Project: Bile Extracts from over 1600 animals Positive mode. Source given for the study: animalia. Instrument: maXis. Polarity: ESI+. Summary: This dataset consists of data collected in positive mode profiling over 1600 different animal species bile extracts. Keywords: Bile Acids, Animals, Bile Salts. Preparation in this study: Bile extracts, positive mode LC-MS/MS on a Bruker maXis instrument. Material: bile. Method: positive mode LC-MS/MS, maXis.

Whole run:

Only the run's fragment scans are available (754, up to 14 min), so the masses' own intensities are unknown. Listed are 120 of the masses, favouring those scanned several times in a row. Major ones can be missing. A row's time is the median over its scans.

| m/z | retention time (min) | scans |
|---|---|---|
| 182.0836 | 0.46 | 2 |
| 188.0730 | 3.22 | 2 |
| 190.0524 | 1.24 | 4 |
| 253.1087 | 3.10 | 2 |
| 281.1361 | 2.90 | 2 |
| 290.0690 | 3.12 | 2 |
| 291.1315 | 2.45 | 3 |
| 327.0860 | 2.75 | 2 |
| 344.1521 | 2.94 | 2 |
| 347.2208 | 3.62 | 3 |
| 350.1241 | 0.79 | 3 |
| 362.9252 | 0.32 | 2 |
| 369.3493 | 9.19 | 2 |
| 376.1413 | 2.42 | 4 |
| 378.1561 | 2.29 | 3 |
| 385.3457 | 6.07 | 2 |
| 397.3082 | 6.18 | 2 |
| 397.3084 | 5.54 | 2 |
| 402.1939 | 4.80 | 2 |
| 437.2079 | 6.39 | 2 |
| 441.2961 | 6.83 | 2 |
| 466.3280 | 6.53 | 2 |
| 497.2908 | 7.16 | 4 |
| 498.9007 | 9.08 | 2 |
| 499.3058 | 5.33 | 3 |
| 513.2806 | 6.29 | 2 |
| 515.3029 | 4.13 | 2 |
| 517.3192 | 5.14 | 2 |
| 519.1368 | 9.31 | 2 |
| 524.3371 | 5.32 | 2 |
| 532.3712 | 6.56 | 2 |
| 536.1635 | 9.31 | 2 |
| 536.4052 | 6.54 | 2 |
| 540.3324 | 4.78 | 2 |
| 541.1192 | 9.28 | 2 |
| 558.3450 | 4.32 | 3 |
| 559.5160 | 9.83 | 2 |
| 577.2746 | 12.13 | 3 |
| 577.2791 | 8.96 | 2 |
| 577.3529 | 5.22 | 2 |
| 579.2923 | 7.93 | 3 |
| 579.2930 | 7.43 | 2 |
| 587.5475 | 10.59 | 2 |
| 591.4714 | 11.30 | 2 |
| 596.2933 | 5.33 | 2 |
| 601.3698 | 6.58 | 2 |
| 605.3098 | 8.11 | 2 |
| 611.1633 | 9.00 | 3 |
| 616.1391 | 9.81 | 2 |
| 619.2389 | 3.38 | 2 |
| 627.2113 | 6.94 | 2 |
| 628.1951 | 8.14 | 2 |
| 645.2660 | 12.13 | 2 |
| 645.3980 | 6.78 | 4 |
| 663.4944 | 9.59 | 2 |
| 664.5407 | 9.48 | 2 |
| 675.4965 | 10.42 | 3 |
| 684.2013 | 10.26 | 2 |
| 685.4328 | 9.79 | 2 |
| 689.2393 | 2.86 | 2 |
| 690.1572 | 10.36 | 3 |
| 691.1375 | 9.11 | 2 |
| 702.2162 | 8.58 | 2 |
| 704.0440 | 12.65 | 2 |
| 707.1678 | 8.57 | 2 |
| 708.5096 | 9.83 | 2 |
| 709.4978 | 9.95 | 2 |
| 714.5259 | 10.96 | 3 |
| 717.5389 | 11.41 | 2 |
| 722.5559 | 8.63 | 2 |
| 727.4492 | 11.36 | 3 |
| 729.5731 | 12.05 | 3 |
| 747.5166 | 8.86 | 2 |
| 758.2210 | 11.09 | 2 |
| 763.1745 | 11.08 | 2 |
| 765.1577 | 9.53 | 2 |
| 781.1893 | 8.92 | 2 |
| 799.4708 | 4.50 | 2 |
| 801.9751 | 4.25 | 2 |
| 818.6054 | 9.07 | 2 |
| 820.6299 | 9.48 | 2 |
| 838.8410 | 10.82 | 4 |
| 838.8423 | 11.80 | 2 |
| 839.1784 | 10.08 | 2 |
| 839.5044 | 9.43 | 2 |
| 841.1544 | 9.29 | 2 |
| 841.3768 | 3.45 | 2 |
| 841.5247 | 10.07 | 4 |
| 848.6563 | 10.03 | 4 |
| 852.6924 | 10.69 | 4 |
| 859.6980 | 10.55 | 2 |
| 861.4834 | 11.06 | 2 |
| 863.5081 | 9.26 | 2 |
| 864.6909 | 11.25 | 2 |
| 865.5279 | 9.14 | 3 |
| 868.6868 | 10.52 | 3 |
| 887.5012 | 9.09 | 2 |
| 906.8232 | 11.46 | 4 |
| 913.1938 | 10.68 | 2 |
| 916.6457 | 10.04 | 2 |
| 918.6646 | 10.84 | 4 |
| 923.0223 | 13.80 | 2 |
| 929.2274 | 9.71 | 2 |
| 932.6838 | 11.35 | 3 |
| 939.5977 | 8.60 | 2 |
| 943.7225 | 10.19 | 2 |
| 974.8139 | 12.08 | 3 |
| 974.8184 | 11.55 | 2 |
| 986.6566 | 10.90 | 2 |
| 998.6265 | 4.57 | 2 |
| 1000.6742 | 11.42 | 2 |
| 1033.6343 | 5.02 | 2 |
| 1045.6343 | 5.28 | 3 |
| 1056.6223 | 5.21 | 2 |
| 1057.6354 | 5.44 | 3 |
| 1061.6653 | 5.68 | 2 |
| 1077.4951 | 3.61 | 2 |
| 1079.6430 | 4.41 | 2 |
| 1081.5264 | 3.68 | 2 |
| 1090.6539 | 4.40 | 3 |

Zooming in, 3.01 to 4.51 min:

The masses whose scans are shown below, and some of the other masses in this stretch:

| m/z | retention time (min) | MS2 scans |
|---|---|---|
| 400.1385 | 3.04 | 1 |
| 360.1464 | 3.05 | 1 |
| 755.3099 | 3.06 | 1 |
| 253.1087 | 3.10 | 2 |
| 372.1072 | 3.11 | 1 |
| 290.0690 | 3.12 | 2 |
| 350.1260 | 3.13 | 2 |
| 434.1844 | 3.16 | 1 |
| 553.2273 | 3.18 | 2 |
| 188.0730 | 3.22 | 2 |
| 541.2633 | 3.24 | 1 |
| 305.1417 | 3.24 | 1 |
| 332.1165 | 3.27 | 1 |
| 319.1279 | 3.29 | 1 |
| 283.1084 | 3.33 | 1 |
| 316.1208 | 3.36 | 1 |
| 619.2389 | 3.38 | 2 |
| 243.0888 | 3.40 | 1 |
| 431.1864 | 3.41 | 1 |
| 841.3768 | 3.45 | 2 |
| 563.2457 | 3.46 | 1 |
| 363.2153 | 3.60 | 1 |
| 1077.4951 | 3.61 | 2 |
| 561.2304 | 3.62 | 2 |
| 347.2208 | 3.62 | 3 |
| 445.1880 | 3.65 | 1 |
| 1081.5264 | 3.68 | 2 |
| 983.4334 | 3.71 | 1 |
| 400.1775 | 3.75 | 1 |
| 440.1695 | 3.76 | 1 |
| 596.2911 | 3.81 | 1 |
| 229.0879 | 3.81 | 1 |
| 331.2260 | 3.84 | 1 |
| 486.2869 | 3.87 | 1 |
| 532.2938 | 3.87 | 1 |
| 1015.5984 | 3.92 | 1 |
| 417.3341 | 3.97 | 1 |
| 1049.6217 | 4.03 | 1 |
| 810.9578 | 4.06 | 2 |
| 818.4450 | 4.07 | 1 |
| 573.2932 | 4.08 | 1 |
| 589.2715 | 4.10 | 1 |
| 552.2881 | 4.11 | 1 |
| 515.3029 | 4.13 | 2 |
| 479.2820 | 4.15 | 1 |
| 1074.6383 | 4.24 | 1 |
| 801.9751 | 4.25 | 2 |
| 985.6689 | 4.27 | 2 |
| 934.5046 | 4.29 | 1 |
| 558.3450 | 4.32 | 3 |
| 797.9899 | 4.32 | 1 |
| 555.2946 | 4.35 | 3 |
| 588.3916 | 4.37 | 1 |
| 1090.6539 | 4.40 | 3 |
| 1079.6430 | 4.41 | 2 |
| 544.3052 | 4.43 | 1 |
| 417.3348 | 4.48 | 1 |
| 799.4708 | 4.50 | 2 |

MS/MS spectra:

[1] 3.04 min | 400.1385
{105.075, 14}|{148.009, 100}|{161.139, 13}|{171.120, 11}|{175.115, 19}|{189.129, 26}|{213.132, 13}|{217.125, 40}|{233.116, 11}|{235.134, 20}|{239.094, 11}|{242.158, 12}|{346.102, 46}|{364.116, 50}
Mass differences fit 2 H2O to 364.116. Low-mass fragments fit 161.139 C6H17N4O+. No confident formula. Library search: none.

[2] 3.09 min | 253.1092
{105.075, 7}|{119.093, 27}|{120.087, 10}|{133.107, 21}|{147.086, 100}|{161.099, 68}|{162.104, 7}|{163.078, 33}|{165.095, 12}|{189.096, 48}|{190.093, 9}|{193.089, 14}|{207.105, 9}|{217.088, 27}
Mass differences fit 2 H2O to 217.088, C2H4O2 to 193.089. No confident formula. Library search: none.

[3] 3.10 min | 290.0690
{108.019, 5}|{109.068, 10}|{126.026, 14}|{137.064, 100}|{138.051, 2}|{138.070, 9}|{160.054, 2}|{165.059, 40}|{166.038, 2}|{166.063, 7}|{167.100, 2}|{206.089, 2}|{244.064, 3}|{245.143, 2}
Peaks explained: 165.059 C6H13O3S+, 137.064 C5H13O2S+. The ion is C11H16NO6S+. Estimated probability 0.98.

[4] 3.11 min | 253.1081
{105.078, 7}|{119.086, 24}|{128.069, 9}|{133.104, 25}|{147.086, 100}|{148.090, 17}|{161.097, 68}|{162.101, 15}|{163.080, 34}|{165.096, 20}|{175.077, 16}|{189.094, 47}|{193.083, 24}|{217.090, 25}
Mass differences fit CH2O2 + H2O to 189.094. Low-mass fragments fit 119.086 C9H11+. No confident formula. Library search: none.

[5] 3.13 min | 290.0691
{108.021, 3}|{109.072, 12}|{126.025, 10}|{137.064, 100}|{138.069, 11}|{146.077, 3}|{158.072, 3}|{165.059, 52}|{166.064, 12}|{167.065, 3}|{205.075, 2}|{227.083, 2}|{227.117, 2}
The ion is C11H16NO6S+. Estimated probability 0.98.

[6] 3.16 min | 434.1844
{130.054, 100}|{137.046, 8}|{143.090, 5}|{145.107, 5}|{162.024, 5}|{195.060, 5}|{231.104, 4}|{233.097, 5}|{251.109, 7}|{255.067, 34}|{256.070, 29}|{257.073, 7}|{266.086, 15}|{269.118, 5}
No confident formula. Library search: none.

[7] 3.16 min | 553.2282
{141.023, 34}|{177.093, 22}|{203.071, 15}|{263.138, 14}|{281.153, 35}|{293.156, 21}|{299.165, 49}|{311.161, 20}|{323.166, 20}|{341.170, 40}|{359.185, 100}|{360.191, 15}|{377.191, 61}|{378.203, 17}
Peaks explained: 359.185 C21H27O5+, 299.165 C19H23O3+, 293.156 C13H25O7+, 281.153 C19H21O2+. The ion is C27H37O12+. Estimated probability 0.92.

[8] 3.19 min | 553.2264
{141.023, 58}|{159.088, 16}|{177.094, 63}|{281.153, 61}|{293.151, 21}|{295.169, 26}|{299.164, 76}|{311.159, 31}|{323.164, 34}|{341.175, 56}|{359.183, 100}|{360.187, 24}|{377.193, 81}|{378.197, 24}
Fragment formulas: 377.193 C21H29O6+, 359.183 C21H27O5+, 299.164 C19H23O3+, 281.153 C19H21O2+. The ion is C27H37O12+. Estimated probability 0.92.

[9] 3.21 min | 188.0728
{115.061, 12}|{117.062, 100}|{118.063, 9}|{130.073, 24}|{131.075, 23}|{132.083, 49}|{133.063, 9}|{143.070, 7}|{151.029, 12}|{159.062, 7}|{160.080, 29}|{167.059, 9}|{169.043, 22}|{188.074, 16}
Ranked ion formulas (unconfirmed): C8H14NO2S+, score 0.30. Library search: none.

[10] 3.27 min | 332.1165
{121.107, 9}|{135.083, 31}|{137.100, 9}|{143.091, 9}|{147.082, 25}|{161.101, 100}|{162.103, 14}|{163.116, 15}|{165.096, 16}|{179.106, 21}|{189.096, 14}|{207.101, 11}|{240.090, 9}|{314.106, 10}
Mass differences fit H2O to 314.106. Likely formula C14H21NO6S ([M+H]+, ion C14H22NO6S+). Estimated probability 0.82.

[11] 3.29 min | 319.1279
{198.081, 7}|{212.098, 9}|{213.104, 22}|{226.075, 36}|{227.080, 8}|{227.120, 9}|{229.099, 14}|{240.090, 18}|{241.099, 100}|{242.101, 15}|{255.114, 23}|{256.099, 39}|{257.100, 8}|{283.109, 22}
Fragment formulas: 283.109 C16H15N2O3+, 256.099 C15H14NO3+, 255.114 C15H15N2O2+, 241.099 C14H13N2O2+. Likely formula C16H18N2O5 ([M+H]+, ion C16H19N2O5+). Estimated probability 0.94.
Ranked candidates for C16H18N2O5 [M+H]+:
C=CC1=C(C)C(O)(C=C2NC(=O)C(CCC(=O)O)=C2C)NC1=O, p=10%
C=CC1=C(C)C(=O)NC1(O)C=C1NC(=O)C(CCC(=O)O)=C1C, p=8%
C=CC1=C(C)C(=O)NC1=CC1(O)NC(=O)C(CCC(=O)O)=C1C, p=5%
not listed, p=77%

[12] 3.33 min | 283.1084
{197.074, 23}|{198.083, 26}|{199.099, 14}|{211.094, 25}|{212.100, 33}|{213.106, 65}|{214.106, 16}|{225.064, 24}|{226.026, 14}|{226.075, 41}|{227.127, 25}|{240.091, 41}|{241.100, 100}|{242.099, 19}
Elutes with scan 11, and together they fit one molecule, C16H18N2O5, as [M+H]+ there and [M+H-2H2O]+ here. So this ion is probably C16H15N2O3+.

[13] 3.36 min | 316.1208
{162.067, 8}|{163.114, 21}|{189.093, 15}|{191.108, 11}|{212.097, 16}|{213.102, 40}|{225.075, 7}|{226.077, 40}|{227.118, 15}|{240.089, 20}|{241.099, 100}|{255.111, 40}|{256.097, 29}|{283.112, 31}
Likely formula C14H21NO5S ([M+H]+, ion C14H22NO5S+). This scan alone may not settle the call. Estimated probability 0.74.

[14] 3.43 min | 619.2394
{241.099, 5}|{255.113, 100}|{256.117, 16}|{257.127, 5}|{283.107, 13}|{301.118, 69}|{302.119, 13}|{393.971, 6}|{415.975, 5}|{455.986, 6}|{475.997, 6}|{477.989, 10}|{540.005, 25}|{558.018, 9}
Tentative composition C30H37N2O12+. What was isolated is the M+2 isotope of that ion. Estimated probability 0.72.

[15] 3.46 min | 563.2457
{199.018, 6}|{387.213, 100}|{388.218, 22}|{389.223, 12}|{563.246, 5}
Likely formula C27H40O11 ([M+Na]+, ion C27H40NaO11+). Estimated probability 0.97.
Ranked candidates for C27H40O11 [M+Na]+:
Tetrahydroaldosterone-3-glucuronide, CC12CCC(OC3OC(C(=O)O)C(O)C(O)C3O)CC1CCC1C2C2CC3(C(O)O2)C(C(=O)CO)CCC13, p=16%
CC12CCC(O)CC1CCC1C2C(=O)CC2(C)C1CCC2(O)C(=O)COC1OC(C(=O)O)C(O)C(O)C1O, p=12%
not listed, p=72%

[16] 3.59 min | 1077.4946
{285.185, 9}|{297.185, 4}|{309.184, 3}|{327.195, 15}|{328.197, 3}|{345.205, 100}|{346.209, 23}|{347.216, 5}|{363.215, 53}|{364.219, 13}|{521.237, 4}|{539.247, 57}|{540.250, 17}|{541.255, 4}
Tentative composition C52H82N2NaO16S2+. Estimated probability 0.71. Likely class: Steroids and steroid derivatives. This ion alone may not settle the call.

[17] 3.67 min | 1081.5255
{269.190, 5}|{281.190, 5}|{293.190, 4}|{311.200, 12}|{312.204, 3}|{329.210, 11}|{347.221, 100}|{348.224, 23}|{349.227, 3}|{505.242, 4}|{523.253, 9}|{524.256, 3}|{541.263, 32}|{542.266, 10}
Likely formula C27H40O11 ([2M+H]+, ion C54H81O22+). Estimated probability 0.88. Likely class: Steroids and steroid derivatives. This ion alone may not settle the call.

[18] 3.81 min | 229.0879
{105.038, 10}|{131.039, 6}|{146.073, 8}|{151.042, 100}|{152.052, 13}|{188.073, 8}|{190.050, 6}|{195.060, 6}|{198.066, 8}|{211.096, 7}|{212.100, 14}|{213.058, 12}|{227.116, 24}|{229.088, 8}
Mass differences fit C6H6 to 151.042. No confident formula. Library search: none.

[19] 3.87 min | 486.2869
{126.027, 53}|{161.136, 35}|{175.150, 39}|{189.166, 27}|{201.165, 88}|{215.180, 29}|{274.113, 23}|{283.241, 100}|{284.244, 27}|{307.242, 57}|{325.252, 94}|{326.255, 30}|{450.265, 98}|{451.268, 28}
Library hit: CC(CC(=O)NCCS(=O)(=O)O)C1CCC2C3C(O)CC4CC(O)CCC4(C)C3CCC12C; C25H43NO6S; [M+H]+.

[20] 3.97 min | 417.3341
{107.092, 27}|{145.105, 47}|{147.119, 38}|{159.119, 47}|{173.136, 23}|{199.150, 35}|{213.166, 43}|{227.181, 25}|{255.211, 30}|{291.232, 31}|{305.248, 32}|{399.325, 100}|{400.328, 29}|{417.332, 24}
The ion is best explained as C27H45O3+.

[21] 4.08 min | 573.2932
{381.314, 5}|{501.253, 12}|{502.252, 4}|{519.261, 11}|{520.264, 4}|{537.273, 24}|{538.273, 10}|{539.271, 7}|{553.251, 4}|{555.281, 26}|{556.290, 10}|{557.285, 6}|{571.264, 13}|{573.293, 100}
Mass differences fit H2O to 555.281, 2 H2O to 537.273, 3 H2O to 519.261. No confident formula. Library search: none.

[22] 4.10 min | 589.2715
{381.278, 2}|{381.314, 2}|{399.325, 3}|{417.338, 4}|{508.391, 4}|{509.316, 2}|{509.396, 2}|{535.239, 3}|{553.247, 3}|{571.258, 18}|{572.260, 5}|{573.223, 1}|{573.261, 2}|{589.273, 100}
Mass differences fit H2O to 571.258, 3 H2O to 535.239. No confident formula. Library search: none.

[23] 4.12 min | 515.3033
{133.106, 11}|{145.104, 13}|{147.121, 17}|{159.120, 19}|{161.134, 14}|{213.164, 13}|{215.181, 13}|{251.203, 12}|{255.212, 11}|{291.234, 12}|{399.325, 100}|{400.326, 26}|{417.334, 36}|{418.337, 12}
The ion is C27H47O7S+. This ion alone may not settle the call. Estimated probability 0.90.

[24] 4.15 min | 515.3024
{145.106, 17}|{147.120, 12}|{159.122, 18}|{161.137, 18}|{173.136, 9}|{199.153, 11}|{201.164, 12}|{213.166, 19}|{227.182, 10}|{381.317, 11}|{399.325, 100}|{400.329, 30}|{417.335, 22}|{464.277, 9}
The ion is C27H47O7S+. Estimated probability 1.00. Likely class: Steroids and steroid derivatives.

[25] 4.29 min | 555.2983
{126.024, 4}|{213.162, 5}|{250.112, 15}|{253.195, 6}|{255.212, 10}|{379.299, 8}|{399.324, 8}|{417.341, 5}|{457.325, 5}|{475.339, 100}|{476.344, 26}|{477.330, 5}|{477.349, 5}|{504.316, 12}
Assigned product ions: 475.339 C27H48NaO5+, 457.325 C27H46NaO4+, 399.324 C25H44NaO2+. Likely formula C27H48O8S ([M+Na]+, ion C27H48NaO8S+). Estimated probability 0.94. Likely class: Steroids and steroid derivatives.

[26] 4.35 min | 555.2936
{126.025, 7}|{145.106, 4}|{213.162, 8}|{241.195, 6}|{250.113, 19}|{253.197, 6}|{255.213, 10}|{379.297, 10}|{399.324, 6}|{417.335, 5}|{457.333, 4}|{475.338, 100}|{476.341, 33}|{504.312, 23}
Fragment formulas: 475.338 C27H48NaO5+, 399.324 C25H44NaO2+, 255.213 C16H31S+, 241.195 C18H25+. Likely formula C27H48O8S ([M+Na]+, ion C27H48NaO8S+). Estimated probability 0.95. Likely class: Steroids and steroid derivatives.

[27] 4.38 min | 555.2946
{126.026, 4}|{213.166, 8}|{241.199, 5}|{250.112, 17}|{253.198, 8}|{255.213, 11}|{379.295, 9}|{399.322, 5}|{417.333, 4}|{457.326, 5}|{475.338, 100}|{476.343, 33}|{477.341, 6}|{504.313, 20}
Assigned ions: 475.338 C27H48NaO5+, 457.326 C27H46NaO4+, 417.333 C25H46NaO3+, 399.322 C25H44NaO2+, 241.199 C15H29S+, 213.166 C13H25S+. Likely formula C27H48O8S ([M+Na]+, ion C27H48NaO8S+). Estimated probability 0.95. Likely class: Steroids and steroid derivatives.

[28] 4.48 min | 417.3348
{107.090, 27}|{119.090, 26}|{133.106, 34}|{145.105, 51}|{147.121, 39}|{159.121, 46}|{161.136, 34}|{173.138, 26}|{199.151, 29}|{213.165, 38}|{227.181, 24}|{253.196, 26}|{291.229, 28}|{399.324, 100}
Mass differences fit H2O to 399.324. The ion is C27H45O3+. Some main peaks are unassigned, so the spectrum may be mixed.

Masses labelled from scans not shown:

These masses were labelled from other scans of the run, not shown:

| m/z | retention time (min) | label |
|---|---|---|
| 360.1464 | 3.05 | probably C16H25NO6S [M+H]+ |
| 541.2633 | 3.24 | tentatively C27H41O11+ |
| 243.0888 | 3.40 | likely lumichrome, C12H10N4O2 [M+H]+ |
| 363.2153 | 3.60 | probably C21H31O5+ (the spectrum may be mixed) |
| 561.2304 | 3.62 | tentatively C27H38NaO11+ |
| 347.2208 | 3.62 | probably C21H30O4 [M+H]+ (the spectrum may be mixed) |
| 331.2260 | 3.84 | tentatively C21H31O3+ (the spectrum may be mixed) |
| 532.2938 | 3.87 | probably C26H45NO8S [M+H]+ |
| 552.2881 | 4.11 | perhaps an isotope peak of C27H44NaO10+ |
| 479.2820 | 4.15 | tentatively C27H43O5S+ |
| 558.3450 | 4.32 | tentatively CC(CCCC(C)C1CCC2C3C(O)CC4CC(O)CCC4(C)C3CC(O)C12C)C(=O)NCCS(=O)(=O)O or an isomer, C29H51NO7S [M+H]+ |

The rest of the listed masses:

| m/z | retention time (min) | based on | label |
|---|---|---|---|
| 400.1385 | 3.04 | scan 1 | unknown |
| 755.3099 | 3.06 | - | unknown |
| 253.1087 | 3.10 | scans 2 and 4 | unknown |
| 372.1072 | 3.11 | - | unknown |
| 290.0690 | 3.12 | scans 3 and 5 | C11H16NO6S+ |
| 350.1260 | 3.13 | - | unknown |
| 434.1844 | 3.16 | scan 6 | unknown |
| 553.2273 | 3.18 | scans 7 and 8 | C27H37O12+ |
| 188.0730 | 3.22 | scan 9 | unknown |
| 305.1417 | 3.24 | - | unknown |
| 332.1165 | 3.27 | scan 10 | probably C14H21NO6S [M+H]+ |
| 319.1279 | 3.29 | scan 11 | probably C16H18N2O5 [M+H]+ |
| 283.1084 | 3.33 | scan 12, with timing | probably [M+H-2H2O]+ of the molecule that gives 319.1279 (C16H18N2O5) |
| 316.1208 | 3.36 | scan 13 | probably C14H21NO5S [M+H]+ |
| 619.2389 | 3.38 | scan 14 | perhaps an isotope peak of C30H37N2O12+ |
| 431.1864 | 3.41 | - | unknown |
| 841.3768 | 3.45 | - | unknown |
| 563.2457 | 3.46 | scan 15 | probably C27H40O11 [M+Na]+ |
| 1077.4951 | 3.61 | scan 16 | tentatively C52H82N2NaO16S2+ |
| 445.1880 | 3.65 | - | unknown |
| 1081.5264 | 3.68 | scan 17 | probably C27H40O11 [2M+H]+ |
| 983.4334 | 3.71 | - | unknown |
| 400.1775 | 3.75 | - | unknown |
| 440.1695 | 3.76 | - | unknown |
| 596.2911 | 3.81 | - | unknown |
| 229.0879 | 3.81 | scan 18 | unknown |
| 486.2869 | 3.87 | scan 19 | putatively CC(CC(=O)NCCS(=O)(=O)O)C1CCC2C3C(O)CC4CC(O)CCC4(C)C3CCC12C, C25H43NO6S [M+H]+ |
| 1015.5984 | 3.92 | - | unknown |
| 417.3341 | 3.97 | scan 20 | C27H45O3+ |
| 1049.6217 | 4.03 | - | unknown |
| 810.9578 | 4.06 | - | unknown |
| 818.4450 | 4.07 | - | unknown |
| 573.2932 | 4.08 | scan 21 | unknown |
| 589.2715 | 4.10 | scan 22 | unknown |
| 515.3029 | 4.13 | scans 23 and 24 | probably C27H47O7S+ |
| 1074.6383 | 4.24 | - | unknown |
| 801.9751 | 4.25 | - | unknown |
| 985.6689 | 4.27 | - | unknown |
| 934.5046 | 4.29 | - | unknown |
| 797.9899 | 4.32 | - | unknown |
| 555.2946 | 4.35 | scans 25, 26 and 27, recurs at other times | probably C27H48O8S [M+Na]+ (perhaps background, or a peak's tail) |
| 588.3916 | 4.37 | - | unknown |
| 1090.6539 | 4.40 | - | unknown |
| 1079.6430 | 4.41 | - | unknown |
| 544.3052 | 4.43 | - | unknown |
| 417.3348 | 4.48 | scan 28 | probably C27H45O3+ (the spectrum may be mixed) |
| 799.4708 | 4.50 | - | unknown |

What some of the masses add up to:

- At 3.29 min, 2 masses probably come from one molecule, C16H18N2O5: 319.1279 [M+H]+ and 283.1084 [M+H-2H2O]+.